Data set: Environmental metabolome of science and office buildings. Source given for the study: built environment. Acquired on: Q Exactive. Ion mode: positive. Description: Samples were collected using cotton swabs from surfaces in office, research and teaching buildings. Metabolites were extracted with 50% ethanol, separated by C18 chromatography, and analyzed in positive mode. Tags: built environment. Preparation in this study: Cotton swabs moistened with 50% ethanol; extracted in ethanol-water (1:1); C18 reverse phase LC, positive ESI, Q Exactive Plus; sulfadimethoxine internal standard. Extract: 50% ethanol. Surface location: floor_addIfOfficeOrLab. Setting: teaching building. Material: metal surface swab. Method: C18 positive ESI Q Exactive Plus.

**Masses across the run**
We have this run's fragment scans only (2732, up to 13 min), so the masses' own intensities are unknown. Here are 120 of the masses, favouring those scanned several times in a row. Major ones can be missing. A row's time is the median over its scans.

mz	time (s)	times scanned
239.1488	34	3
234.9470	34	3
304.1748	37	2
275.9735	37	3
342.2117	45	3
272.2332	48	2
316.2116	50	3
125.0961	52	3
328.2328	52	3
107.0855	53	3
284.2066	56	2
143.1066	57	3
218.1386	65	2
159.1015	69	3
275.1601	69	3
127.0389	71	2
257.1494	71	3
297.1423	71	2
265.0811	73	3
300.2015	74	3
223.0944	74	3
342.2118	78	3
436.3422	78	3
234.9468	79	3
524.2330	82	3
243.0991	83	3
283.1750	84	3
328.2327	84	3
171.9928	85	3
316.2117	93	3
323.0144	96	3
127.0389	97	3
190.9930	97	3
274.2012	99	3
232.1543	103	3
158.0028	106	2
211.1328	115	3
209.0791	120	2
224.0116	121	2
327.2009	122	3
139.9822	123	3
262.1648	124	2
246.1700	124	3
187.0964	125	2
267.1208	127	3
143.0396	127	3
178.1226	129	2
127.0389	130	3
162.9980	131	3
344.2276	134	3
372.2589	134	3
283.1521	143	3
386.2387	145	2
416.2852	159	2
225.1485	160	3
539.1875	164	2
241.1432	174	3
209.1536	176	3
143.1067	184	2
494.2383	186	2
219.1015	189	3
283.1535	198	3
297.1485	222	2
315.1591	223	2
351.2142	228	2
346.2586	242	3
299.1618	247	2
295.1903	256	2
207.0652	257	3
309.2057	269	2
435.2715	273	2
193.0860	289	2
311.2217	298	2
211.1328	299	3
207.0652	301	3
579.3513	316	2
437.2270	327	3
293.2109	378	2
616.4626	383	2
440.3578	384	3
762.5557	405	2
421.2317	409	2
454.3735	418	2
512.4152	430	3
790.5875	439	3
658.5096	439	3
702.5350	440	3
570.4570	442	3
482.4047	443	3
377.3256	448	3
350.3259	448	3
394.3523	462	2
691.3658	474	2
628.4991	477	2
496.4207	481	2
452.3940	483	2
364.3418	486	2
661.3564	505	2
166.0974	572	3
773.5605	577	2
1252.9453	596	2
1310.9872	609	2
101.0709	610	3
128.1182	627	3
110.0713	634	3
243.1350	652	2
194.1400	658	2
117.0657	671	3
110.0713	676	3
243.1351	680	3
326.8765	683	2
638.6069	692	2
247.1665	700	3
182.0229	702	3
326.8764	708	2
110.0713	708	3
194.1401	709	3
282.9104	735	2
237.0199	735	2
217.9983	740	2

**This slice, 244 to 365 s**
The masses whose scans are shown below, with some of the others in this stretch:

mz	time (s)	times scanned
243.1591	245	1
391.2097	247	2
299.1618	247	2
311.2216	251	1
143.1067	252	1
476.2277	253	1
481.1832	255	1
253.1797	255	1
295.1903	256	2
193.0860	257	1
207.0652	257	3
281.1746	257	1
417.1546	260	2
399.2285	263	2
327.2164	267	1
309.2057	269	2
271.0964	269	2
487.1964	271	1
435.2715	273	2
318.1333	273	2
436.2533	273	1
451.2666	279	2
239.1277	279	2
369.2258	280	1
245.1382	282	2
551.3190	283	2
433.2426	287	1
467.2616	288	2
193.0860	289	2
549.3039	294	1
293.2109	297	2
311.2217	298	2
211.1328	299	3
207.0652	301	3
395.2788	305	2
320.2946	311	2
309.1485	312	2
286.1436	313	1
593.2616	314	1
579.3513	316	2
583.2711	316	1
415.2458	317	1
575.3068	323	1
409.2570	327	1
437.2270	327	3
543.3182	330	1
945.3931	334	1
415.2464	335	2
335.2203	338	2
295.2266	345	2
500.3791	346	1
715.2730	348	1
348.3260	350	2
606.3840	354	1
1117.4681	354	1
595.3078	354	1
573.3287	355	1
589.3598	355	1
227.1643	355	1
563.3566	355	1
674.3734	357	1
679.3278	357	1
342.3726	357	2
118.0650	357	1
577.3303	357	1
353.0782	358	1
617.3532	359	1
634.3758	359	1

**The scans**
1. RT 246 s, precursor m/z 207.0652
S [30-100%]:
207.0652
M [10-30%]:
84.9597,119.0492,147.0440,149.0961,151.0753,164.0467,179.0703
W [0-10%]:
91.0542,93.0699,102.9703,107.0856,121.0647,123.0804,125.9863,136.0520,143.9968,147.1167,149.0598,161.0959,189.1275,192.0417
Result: Ion formula C11H11O4+; adduct and structure open. Confidence 1.00.
Peak formulas, by exact mass:
  m/z 207.0652 C11H11O4+ precursor
  m/z 192.0417 C10H8O4+•
  m/z 179.0703 C10H11O3+ (CO lost)
  m/z 164.0467 C9H8O3+•
  m/z 151.0753 C9H11O2+ (C2O2 lost)
  m/z 149.0598 C9H9O2+ (C2H2O2 lost)
  m/z 147.0440 C9H7O2+ (C2H4O2 lost)
  m/z 136.0520 C8H8O2+•
  m/z 123.0804 C8H11O+ (C3O3 lost)
  m/z 121.0647 C8H9O+ (C3H2O3 lost)
  m/z 119.0492 C8H7O+ (C3H4O3 lost)
  m/z 107.0856 C8H11+ (C3O4 lost)
  m/z 93.0699 C7H9+ (C4H2O4 lost)
  m/z 91.0542 C7H7+ (C4H4O4 lost)

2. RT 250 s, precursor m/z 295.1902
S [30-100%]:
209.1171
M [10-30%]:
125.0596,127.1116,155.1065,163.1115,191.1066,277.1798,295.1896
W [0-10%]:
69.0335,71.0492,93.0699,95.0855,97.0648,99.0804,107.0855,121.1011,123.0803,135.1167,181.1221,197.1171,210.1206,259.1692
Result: C17H27O4+; most likely C17H26O4 as [M+H]+. No structure assigned. Confidence 0.88.
Peak formulas, by exact mass:
  m/z 295.1896 C17H27O4+ precursor
  m/z 277.1798 C17H25O3+ (H2O lost)
  m/z 259.1692 C17H23O2+ (2 H2O lost)
  m/z 209.1171 C12H17O3+ (C5H10O lost)
  m/z 197.1171 C11H17O3+ (C6H10O lost)
  m/z 191.1066 C12H15O2+ (C5H12O2 lost)
  m/z 181.1221 C11H17O2+ (C6H10O2 lost)
  m/z 163.1115 C11H15O+ (C6H12O3 lost)
  m/z 155.1065 C9H15O2+ (C8H12O2 lost)
  m/z 135.1167 C10H15+ (C7H12O4 lost)
  m/z 127.1116 C8H15O+ (C9H12O3 lost)
  m/z 125.0596 C7H9O2+ (C10H18O2 lost)
  m/z 123.0803 C8H11O+ (C9H16O3 lost)
  m/z 121.1011 C9H13+ (C8H14O4 lost)
  m/z 107.0855 C8H11+ (C9H16O4 lost)
  m/z 99.0804 C6H11O+ (C11H16O3 lost)
  m/z 97.0648 C6H9O+ (C11H18O3 lost)
  m/z 95.0855 C7H11+
  m/z 93.0699 C7H9+
  m/z 71.0492 C4H7O+
  m/z 69.0335 C4H5O+

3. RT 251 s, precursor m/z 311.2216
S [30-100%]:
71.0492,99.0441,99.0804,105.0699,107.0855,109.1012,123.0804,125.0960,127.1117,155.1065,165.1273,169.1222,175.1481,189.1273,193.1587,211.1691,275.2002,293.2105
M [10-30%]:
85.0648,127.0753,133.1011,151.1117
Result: Ion formula C18H31O4+; adduct and structure open. Confidence 1.00.
Peak formulas, by exact mass:
  m/z 293.2105 C18H29O3+ (H2O lost)
  m/z 275.2002 C18H27O2+ (2 H2O lost)
  m/z 211.1691 C13H23O2+ (C5H8O2 lost)
  m/z 193.1587 C13H21O+ (C5H10O3 lost)
  m/z 175.1481 C13H19+ (C5H12O4 lost)
  m/z 169.1222 C10H17O2+ (C8H14O2 lost)
  m/z 165.1273 C11H17O+ (C7H14O3 lost)
  m/z 155.1065 C9H15O2+ (C9H16O2 lost)
  m/z 151.1117 C10H15O+ (C8H16O3 lost)
  m/z 133.1011 C10H13+ (C8H18O4 lost)
  m/z 127.1117 C8H15O+ (C10H16O3 lost)
  m/z 127.0753 C7H11O2+ (C11H20O2 lost)
  m/z 125.0960 C8H13O+ (C10H18O3 lost)
  m/z 123.0804 C8H11O+ (C10H20O3 lost)
  m/z 109.1012 C8H13+
  m/z 107.0855 C8H11+
  m/z 105.0699 C8H9+
  m/z 99.0804 C6H11O+
  m/z 99.0441 C5H7O2+
  m/z 85.0648 C5H9O+
  m/z 71.0492 C4H7O+

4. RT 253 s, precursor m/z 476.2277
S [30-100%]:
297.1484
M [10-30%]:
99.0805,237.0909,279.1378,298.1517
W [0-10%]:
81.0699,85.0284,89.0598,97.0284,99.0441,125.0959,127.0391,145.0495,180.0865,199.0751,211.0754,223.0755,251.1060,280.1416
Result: C25H34NO8+; most likely C25H30O8 as [M+NH4]+. No structure assigned. Confidence 0.99.
Peak formulas, by exact mass:
  m/z 297.1484 C19H21O3+ (C6H13NO5 lost)
  m/z 279.1378 C19H19O2+ (C6H15NO6 lost)
  m/z 237.0909 C16H13O2+
  m/z 211.0754 C14H11O2+
  m/z 99.0805 C6H11O+
  m/z 85.0284 C4H5O2+
Structure candidates for C25H30O8 [M+NH4]+, most likely first:
  O=C1CCCCc2ccc(O)c(c2)-c2cc(ccc2OC2OC(CO)C(O)C(O)C2O)CC1: 14%
  O=C1CCCCc2ccc(OC3OC(CO)C(O)C(O)C3O)c(c2)Oc2ccc(cc2)CC1: 11%
  something else: 75%

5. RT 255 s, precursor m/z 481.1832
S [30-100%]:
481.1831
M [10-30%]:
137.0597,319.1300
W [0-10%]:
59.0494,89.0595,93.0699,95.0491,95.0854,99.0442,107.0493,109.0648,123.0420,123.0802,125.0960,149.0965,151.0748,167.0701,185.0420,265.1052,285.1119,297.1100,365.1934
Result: Elutes with scan 4, and together they fit one molecule, C25H30O8, as [M+NH4]+ there and [M+Na]+ here. The ion is then C25H30NaO8+.
Peak formulas, by exact mass:
  m/z 481.1831 C25H30NaO8+ precursor
  m/z 319.1300 C19H20NaO3+ (C6H10O5 lost)
  m/z 297.1100 C16H18NaO4+ (C9H12O4 lost)
  m/z 285.1119 C17H17O4+ (C8H13NaO4 lost)
  m/z 265.1052 C12H18NaO5+
  m/z 185.0420 C6H10NaO5+
  m/z 167.0701 C9H11O3+
  m/z 151.0748 C9H11O2+
  m/z 149.0965 C10H13O+
  m/z 137.0597 C8H9O2+
  m/z 125.0960 C8H13O+
  m/z 123.0802 C8H11O+
  m/z 123.0420 C5H8NaO2+
  m/z 109.0648 C7H9O+
  m/z 107.0493 C7H7O+
  m/z 99.0442 C5H7O2+
  m/z 95.0854 C7H11+
  m/z 95.0491 C6H7O+
  m/z 93.0699 C7H9+
  m/z 89.0595 C4H9O2+
  m/z 59.0494 C3H7O+

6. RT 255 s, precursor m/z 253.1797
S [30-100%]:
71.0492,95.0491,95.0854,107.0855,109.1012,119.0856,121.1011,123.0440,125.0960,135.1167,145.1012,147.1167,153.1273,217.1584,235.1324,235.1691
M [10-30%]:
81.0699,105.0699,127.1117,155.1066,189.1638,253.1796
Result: Ion formula C15H25O3+; adduct and structure open. Confidence 1.00.
Peak formulas, by exact mass:
  m/z 253.1796 C15H25O3+ precursor
  m/z 235.1691 C15H23O2+ (H2O lost)
  m/z 217.1584 C15H21O+ (2 H2O lost)
  m/z 189.1638 C14H21+ (CH2O2 + H2O lost)
  m/z 155.1066 C9H15O2+ (C6H10O lost)
  m/z 153.1273 C10H17O+ (C5H8O2 lost)
  m/z 147.1167 C11H15+ (C4H10O3 lost)
  m/z 135.1167 C10H15+ (C5H10O3 lost)
  m/z 127.1117 C8H15O+ (C7H10O2 lost)
  m/z 125.0960 C8H13O+ (C7H12O2 lost)
  m/z 123.0440 C7H7O2+ (C8H18O lost)
  m/z 121.1011 C9H13+ (C6H12O3 lost)
  m/z 119.0856 C9H11+ (C6H14O3 lost)
  m/z 109.1012 C8H13+ (C7H12O3 lost)
  m/z 107.0855 C8H11+ (C7H14O3 lost)
  m/z 105.0699 C8H9+ (C7H16O3 lost)
  m/z 95.0854 C7H11+ (C8H14O3 lost)
  m/z 95.0491 C6H7O+ (C9H18O2 lost)
  m/z 81.0699 C6H9+ (C9H16O3 lost)
  m/z 71.0492 C4H7O+ (C11H18O2 lost)

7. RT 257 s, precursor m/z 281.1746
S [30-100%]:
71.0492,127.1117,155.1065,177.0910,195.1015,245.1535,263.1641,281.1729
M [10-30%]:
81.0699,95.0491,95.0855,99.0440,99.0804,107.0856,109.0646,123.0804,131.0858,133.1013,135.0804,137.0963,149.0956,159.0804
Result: Ion formula C16H25O4+; adduct and structure open. Confidence 0.99.
Peak formulas, by exact mass:
  m/z 281.1729 C16H25O4+ precursor
  m/z 263.1641 C16H23O3+ (H2O lost)
  m/z 245.1535 C16H21O2+ (2 H2O lost)
  m/z 195.1015 C11H15O3+ (C5H10O lost)
  m/z 177.0910 C11H13O2+ (C5H12O2 lost)
  m/z 155.1065 C9H15O2+ (C7H10O2 lost)
  m/z 149.0956 C10H13O+ (C6H12O3 lost)
  m/z 137.0963 C9H13O+ (C7H12O3 lost)
  m/z 135.0804 C9H11O+ (C7H14O3 lost)
  m/z 133.1013 C10H13+ (C6H12O4 lost)
  m/z 131.0858 C10H11+ (C6H14O4 lost)
  m/z 127.1117 C8H15O+ (C8H10O3 lost)
  m/z 123.0804 C8H11O+ (C8H14O3 lost)
  m/z 109.0646 C7H9O+ (C9H16O3 lost)
  m/z 107.0856 C8H11+ (C8H14O4 lost)
  m/z 99.0804 C6H11O+ (C10H14O3 lost)
  m/z 99.0440 C5H7O2+ (C11H18O2 lost)
  m/z 95.0855 C7H11+ (C9H14O4 lost)
  m/z 95.0491 C6H7O+ (C10H18O3 lost)
  m/z 81.0699 C6H9+
  m/z 71.0492 C4H7O+

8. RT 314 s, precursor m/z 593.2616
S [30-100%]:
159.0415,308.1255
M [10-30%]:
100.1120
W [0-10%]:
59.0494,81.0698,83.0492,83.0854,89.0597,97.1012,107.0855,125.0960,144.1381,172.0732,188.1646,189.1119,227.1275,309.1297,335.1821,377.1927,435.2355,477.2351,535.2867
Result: By mass alone: 144.1381 C8H18NO+, 125.0960 C8H13O+, 100.1120 C6H14N+, 89.0597 C4H9O2+, 59.0494 C3H7O+. Formula candidates: C34H38N2NaO6+, score 0.10. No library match.

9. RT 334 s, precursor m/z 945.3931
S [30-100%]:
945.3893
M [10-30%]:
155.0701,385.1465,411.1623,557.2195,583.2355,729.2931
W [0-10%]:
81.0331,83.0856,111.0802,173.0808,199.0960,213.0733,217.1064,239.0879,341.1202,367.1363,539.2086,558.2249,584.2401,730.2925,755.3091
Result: By mass alone: 173.0808 C8H13O4+, 155.0701 C8H11O3+, 111.0802 C7H11O+, 83.0856 C6H11+, 81.0331 C5H5O+. Formula: undetermined. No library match.

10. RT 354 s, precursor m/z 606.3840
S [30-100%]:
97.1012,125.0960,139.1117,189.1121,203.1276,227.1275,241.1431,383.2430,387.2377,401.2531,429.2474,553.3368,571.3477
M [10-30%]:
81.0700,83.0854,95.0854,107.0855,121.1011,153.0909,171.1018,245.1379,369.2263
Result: Tentative composition C30H56NO11+.
Peak formulas, by exact mass:
  m/z 571.3477 C30H51O10+ (H2O + NH3 lost)
  m/z 553.3368 C30H49O9+ (2 H2O + NH3 lost)
  m/z 429.2474 C22H37O8+ (C8H19NO3 lost)
  m/z 401.2531 C21H37O7+
  m/z 387.2377 C20H35O7+
  m/z 383.2430 C21H35O6+
  m/z 369.2263 C20H33O6+
  m/z 245.1379 C12H21O5+
  m/z 241.1431 C13H21O4+
  m/z 227.1275 C12H19O4+
  m/z 203.1276 C10H19O4+
  m/z 189.1121 C9H17O4+
  m/z 171.1018 C9H15O3+
  m/z 153.0909 C9H13O2+
  m/z 139.1117 C9H15O+
  m/z 125.0960 C8H13O+
  m/z 121.1011 C9H13+
  m/z 107.0855 C8H11+
  m/z 97.1012 C7H13+
  m/z 95.0854 C7H11+
  m/z 83.0854 C6H11+
  m/z 81.0700 C6H9+

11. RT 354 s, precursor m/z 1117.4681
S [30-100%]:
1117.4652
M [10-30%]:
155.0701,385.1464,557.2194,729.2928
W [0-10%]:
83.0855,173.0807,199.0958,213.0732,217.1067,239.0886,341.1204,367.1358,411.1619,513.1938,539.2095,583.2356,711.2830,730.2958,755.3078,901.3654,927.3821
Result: By mass alone: 173.0807 C8H13O4+, 155.0701 C8H11O3+, 83.0855 C6H11+. Formula: undetermined. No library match.

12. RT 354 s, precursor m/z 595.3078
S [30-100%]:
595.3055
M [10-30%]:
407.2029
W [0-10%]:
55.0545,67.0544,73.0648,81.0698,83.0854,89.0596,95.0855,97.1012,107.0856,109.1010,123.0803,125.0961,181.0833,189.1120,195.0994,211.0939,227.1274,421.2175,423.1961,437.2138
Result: Tentative composition C29H48NaO11+. This ion alone may not settle the call. Confidence 0.72.
Peak formulas, by exact mass:
  m/z 595.3055 C29H48NaO11+ precursor
  m/z 437.2138 C21H34NaO8+ (C8H14O3 lost)
  m/z 407.2029 C20H32NaO7+ (C9H16O4 lost)
  m/z 227.1274 C12H19O4+
  m/z 211.0939 C9H16NaO4+
  m/z 195.0994 C9H16NaO3+
  m/z 189.1120 C9H17O4+
  m/z 181.0833 C8H14NaO3+
  m/z 125.0961 C8H13O+
  m/z 123.0803 C8H11O+
  m/z 109.1010 C8H13+
  m/z 107.0856 C8H11+
  m/z 97.1012 C7H13+
  m/z 95.0855 C7H11+
  m/z 89.0596 C4H9O2+
  m/z 83.0854 C6H11+
  m/z 81.0698 C6H9+
  m/z 73.0648 C4H9O+
  m/z 67.0544 C5H7+
  m/z 55.0545 C4H7+

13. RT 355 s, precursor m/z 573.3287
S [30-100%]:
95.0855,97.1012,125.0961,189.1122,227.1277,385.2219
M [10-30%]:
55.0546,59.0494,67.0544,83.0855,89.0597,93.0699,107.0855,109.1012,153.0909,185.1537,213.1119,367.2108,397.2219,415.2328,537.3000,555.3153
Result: Formula candidates: C30H45N4O7+, score 0.56. The first would be C30H44N4O7 as [M+H]+. Assuming C30H45N4O7+: fragment formulas: 415.2328 C22H31N4O4+, 367.2108 C20H31O6+, 227.1277 C12H19O4+, 213.1119 C11H17O4+, 189.1122 C9H17O4+, 185.1537 C11H21O2+, 153.0909 C9H13O2+, 125.0961 C8H13O+, 109.1012 C8H13+, 107.0855 C8H11+, 97.1012 C7H13+, 95.0855 C7H11+, 93.0699 C7H9+, 83.0855 C6H11+, 67.0544 C5H7+, 59.0494 C3H7O+, 55.0546 C4H7+. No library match.

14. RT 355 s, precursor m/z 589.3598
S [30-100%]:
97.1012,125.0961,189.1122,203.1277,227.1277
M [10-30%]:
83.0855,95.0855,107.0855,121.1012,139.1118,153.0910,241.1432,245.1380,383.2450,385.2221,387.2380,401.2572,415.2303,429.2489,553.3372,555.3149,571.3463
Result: Tentative composition C30H53O11+.
Peak formulas, by exact mass:
  m/z 571.3463 C30H51O10+ (H2O lost)
  m/z 555.3149 C29H47O10+
  m/z 553.3372 C30H49O9+ (2 H2O lost)
  m/z 429.2489 C22H37O8+ (C8H16O3 lost)
  m/z 387.2380 C20H35O7+
  m/z 385.2221 C20H33O7+
  m/z 245.1380 C12H21O5+
  m/z 241.1432 C13H21O4+
  m/z 227.1277 C12H19O4+
  m/z 203.1277 C10H19O4+
  m/z 189.1122 C9H17O4+
  m/z 153.0910 C9H13O2+
  m/z 139.1118 C9H15O+
  m/z 125.0961 C8H13O+
  m/z 121.1012 C9H13+
  m/z 107.0855 C8H11+
  m/z 97.1012 C7H13+
  m/z 95.0855 C7H11+
  m/z 83.0855 C6H11+

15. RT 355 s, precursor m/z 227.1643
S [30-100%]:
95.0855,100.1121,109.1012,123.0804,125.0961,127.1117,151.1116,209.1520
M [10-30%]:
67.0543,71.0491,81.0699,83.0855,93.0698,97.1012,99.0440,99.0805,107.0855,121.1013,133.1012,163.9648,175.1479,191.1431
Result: C13H23O3+; most likely C13H22O3 as [M+H]+. No structure assigned. Confidence 0.81.
Peak formulas, by exact mass:
  m/z 191.1431 C13H19O+ (2 H2O lost)
  m/z 151.1116 C10H15O+ (C3H8O2 lost)
  m/z 133.1012 C10H13+
  m/z 127.1117 C8H15O+ (C5H8O2 lost)
  m/z 125.0961 C8H13O+ (C5H10O2 lost)
  m/z 123.0804 C8H11O+ (C5H12O2 lost)
  m/z 121.1013 C9H13+ (C4H10O3 lost)
  m/z 109.1012 C8H13+ (C5H10O3 lost)
  m/z 107.0855 C8H11+ (C5H12O3 lost)
  m/z 99.0805 C6H11O+ (C7H12O2 lost)
  m/z 99.0440 C5H7O2+ (C8H16O lost)
  m/z 97.1012 C7H13+ (C6H10O3 lost)
  m/z 95.0855 C7H11+ (C6H12O3 lost)
  m/z 93.0698 C7H9+ (C6H14O3 lost)
  m/z 83.0855 C6H11+ (C7H12O3 lost)
  m/z 81.0699 C6H9+ (C7H14O3 lost)
  m/z 71.0491 C4H7O+ (C9H16O2 lost)
  m/z 67.0543 C5H7+ (C8H16O3 lost)

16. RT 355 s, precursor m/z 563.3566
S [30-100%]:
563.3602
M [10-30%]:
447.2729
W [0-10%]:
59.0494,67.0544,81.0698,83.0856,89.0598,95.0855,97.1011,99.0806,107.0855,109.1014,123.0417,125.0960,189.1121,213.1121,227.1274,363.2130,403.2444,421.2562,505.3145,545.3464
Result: Precursor loses H2O to 545.3464. By mass alone: 125.0960 C8H13O+, 109.1014 C8H13+, 107.0855 C8H11+, 99.0806 C6H11O+, 97.1011 C7H13+, 95.0855 C7H11+, 89.0598 C4H9O2+, 83.0856 C6H11+, 81.0698 C6H9+, 67.0544 C5H7+, 59.0494 C3H7O+. Commonly read as 89.0598 (polyethylene glycol unit), though other structures fit. Formula candidates: C30H52NaO8+, score 0.16. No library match.

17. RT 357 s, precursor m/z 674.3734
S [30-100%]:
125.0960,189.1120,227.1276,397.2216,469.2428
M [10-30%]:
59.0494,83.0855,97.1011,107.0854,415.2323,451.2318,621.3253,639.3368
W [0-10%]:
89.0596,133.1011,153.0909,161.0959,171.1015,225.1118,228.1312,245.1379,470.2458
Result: Tentative composition C33H56NO13+. This ion alone may not settle the call. Confidence 0.86.
Peak formulas, by exact mass:
  m/z 639.3368 C33H51O12+ (H2O + NH3 lost)
  m/z 621.3253 C33H49O11+ (2 H2O + NH3 lost)
  m/z 469.2428 C24H37O9+
  m/z 451.2318 C24H35O8+
  m/z 415.2323 C21H35O8+
  m/z 397.2216 C21H33O7+
  m/z 245.1379 C12H21O5+
  m/z 227.1276 C12H19O4+
  m/z 225.1118 C12H17O4+
  m/z 189.1120 C9H17O4+
  m/z 171.1015 C9H15O3+
  m/z 161.0959 C11H13O+
  m/z 153.0909 C9H13O2+
  m/z 133.1011 C10H13+
  m/z 125.0960 C8H13O+
  m/z 107.0854 C8H11+
  m/z 97.1011 C7H13+
  m/z 89.0596 C4H9O2+
  m/z 83.0855 C6H11+
  m/z 59.0494 C3H7O+

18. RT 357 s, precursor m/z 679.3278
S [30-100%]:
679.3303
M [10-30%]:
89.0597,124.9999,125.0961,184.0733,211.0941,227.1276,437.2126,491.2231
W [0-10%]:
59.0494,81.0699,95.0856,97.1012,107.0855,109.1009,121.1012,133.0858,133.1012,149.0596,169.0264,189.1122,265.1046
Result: By mass alone: 133.1012 C10H13+, 133.0858 C6H13O3+, 125.0961 C8H13O+, 121.1012 C9H13+, 109.1009 C8H13+, 107.0855 C8H11+, 97.1012 C7H13+, 95.0856 C7H11+, 89.0597 C4H9O2+, 81.0699 C6H9+, 59.0494 C3H7O+. Commonly read as 133.0858 (polyethylene glycol unit), 89.0597 (polyethylene glycol unit), though other structures fit. Formula: undetermined. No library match.

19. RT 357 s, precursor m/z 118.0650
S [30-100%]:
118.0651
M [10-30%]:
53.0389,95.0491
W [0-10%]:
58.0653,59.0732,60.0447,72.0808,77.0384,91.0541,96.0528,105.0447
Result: Ion formula C8H8N+; adduct and structure open.

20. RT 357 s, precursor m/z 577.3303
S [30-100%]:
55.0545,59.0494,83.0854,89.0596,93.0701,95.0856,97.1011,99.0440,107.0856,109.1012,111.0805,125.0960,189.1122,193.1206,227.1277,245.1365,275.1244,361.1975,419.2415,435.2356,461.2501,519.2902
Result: By mass alone: 125.0960 C8H13O+, 111.0805 C7H11O+, 109.1012 C8H13+, 107.0856 C8H11+, 99.0440 C5H7O2+, 97.1011 C7H13+, 95.0856 C7H11+, 93.0701 C7H9+, 89.0596 C4H9O2+, 83.0854 C6H11+, 59.0494 C3H7O+, 55.0545 C4H7+. Commonly read as 89.0596 (polyethylene glycol unit), though other structures fit. Formula: undetermined. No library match.

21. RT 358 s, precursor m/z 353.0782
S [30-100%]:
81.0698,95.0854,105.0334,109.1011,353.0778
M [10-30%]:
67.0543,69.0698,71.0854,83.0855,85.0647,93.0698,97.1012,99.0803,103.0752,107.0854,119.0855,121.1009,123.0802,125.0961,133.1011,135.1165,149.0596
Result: C18H18KO5+; most likely C18H18O5 as [M+K]+. No structure assigned. A better scan would help confirm this. Confidence 0.72.
Peak formulas, by exact mass:
  m/z 353.0778 C18H18KO5+ precursor
  m/z 149.0596 C9H9O2+
  m/z 135.1165 C10H15+
  m/z 133.1011 C10H13+
  m/z 125.0961 C8H13O+
  m/z 123.0802 C8H11O+
  m/z 121.1009 C9H13+
  m/z 119.0855 C9H11+
  m/z 109.1011 C8H13+
  m/z 107.0854 C8H11+
  m/z 105.0334 C7H5O+
  m/z 103.0752 C5H11O2+
  m/z 99.0803 C6H11O+
  m/z 97.1012 C7H13+
  m/z 95.0854 C7H11+
  m/z 93.0698 C7H9+
  m/z 85.0647 C5H9O+
  m/z 83.0855 C6H11+
  m/z 81.0698 C6H9+
  m/z 71.0854 C5H11+
  m/z 69.0698 C5H9+
  m/z 67.0543 C5H7+

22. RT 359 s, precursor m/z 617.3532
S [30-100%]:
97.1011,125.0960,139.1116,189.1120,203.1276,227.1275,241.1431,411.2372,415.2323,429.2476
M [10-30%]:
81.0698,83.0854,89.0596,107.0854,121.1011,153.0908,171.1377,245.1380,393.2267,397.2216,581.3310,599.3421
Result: Tentative composition C31H53O12+.
Peak formulas, by exact mass:
  m/z 599.3421 C31H51O11+ (H2O lost)
  m/z 581.3310 C31H49O10+ (2 H2O lost)
  m/z 429.2476 C22H37O8+ (C9H16O4 lost)
  m/z 415.2323 C21H35O8+
  m/z 411.2372 C22H35O7+
  m/z 397.2216 C21H33O7+
  m/z 393.2267 C22H33O6+
  m/z 245.1380 C12H21O5+
  m/z 241.1431 C13H21O4+
  m/z 227.1275 C12H19O4+
  m/z 203.1276 C10H19O4+
  m/z 189.1120 C9H17O4+
  m/z 171.1377 C10H19O2+
  m/z 153.0908 C9H13O2+
  m/z 139.1116 C9H15O+
  m/z 125.0960 C8H13O+
  m/z 121.1011 C9H13+
  m/z 107.0854 C8H11+
  m/z 97.1011 C7H13+
  m/z 89.0596 C4H9O2+
  m/z 83.0854 C6H11+
  m/z 81.0698 C6H9+

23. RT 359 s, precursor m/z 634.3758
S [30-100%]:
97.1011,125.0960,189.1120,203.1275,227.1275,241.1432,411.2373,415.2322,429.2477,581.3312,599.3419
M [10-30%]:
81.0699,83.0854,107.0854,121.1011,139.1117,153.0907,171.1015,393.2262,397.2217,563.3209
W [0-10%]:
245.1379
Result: By mass alone: 171.1015 C9H15O3+, 139.1117 C9H15O+, 125.0960 C8H13O+, 121.1011 C9H13+, 107.0854 C8H11+, 97.1011 C7H13+, 83.0854 C6H11+, 81.0699 C6H9+. Formula: undetermined. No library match.

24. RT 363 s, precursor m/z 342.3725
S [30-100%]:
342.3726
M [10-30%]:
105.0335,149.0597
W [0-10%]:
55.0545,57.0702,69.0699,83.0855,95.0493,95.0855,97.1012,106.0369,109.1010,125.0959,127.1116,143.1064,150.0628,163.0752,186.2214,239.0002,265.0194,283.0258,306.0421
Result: Tentative composition C22H48NO+. A better scan would help confirm this.

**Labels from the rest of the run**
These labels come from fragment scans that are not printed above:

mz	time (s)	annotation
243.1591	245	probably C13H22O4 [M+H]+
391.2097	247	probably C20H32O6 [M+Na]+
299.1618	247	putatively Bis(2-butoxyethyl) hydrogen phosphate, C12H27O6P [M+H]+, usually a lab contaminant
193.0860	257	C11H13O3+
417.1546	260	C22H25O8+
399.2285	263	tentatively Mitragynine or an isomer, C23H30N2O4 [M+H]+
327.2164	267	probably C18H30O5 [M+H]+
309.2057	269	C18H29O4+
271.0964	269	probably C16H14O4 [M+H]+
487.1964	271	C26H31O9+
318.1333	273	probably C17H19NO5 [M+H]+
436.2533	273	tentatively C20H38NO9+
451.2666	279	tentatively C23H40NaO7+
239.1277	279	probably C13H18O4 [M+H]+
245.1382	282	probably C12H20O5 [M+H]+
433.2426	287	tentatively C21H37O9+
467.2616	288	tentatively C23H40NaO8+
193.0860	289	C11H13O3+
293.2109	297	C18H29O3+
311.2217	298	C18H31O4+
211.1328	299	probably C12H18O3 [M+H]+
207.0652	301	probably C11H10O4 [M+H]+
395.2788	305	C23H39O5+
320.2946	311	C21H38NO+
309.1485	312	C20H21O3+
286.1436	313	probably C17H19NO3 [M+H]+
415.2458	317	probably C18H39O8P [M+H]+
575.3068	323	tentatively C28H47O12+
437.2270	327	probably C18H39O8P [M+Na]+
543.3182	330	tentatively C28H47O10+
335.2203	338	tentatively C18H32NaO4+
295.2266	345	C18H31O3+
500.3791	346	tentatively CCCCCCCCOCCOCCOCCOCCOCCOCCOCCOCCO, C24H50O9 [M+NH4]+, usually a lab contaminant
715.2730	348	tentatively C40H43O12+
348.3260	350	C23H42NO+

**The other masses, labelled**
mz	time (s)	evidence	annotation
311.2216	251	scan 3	C18H31O4+
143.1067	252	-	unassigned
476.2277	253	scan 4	probably C25H30O8 [M+NH4]+
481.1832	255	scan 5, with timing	probably [M+Na]+ of the molecule that gives 476.2277 (C25H30O8)
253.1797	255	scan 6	C15H25O3+
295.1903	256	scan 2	probably C17H26O4 [M+H]+
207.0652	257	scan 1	C11H11O4+
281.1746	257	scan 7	C16H25O4+
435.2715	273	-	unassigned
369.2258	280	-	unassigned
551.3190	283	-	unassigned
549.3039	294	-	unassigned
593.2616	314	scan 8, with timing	probably [2M+Na]+ of the molecule that gives 286.1436 (C17H19NO3)
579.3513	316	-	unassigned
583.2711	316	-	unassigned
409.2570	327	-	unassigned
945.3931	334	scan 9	unassigned
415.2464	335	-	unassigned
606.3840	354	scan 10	tentatively C30H56NO11+
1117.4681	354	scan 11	unassigned
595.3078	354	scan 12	tentatively C29H48NaO11+
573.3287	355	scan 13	unassigned
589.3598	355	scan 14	tentatively C30H53O11+
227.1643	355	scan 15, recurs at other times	probably C13H22O3 [M+H]+ (perhaps background, or a peak's tail)
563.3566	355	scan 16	unassigned
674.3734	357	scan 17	tentatively C33H56NO13+
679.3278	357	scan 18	unassigned
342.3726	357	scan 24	tentatively C22H48NO+
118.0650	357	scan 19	probably C8H8N+
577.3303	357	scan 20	unassigned
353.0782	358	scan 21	probably C18H18O5 [M+K]+
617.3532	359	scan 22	tentatively C31H53O12+
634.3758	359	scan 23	unassigned

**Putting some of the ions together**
- At 253 s, 2 masses probably come from one molecule, C25H30O8: 476.2277 [M+NH4]+ and 481.1832 [M+Na]+.
- At 313 s, 2 masses probably come from one molecule, C17H19NO3: 286.1436 [M+H]+ and 593.2616 [2M+Na]+.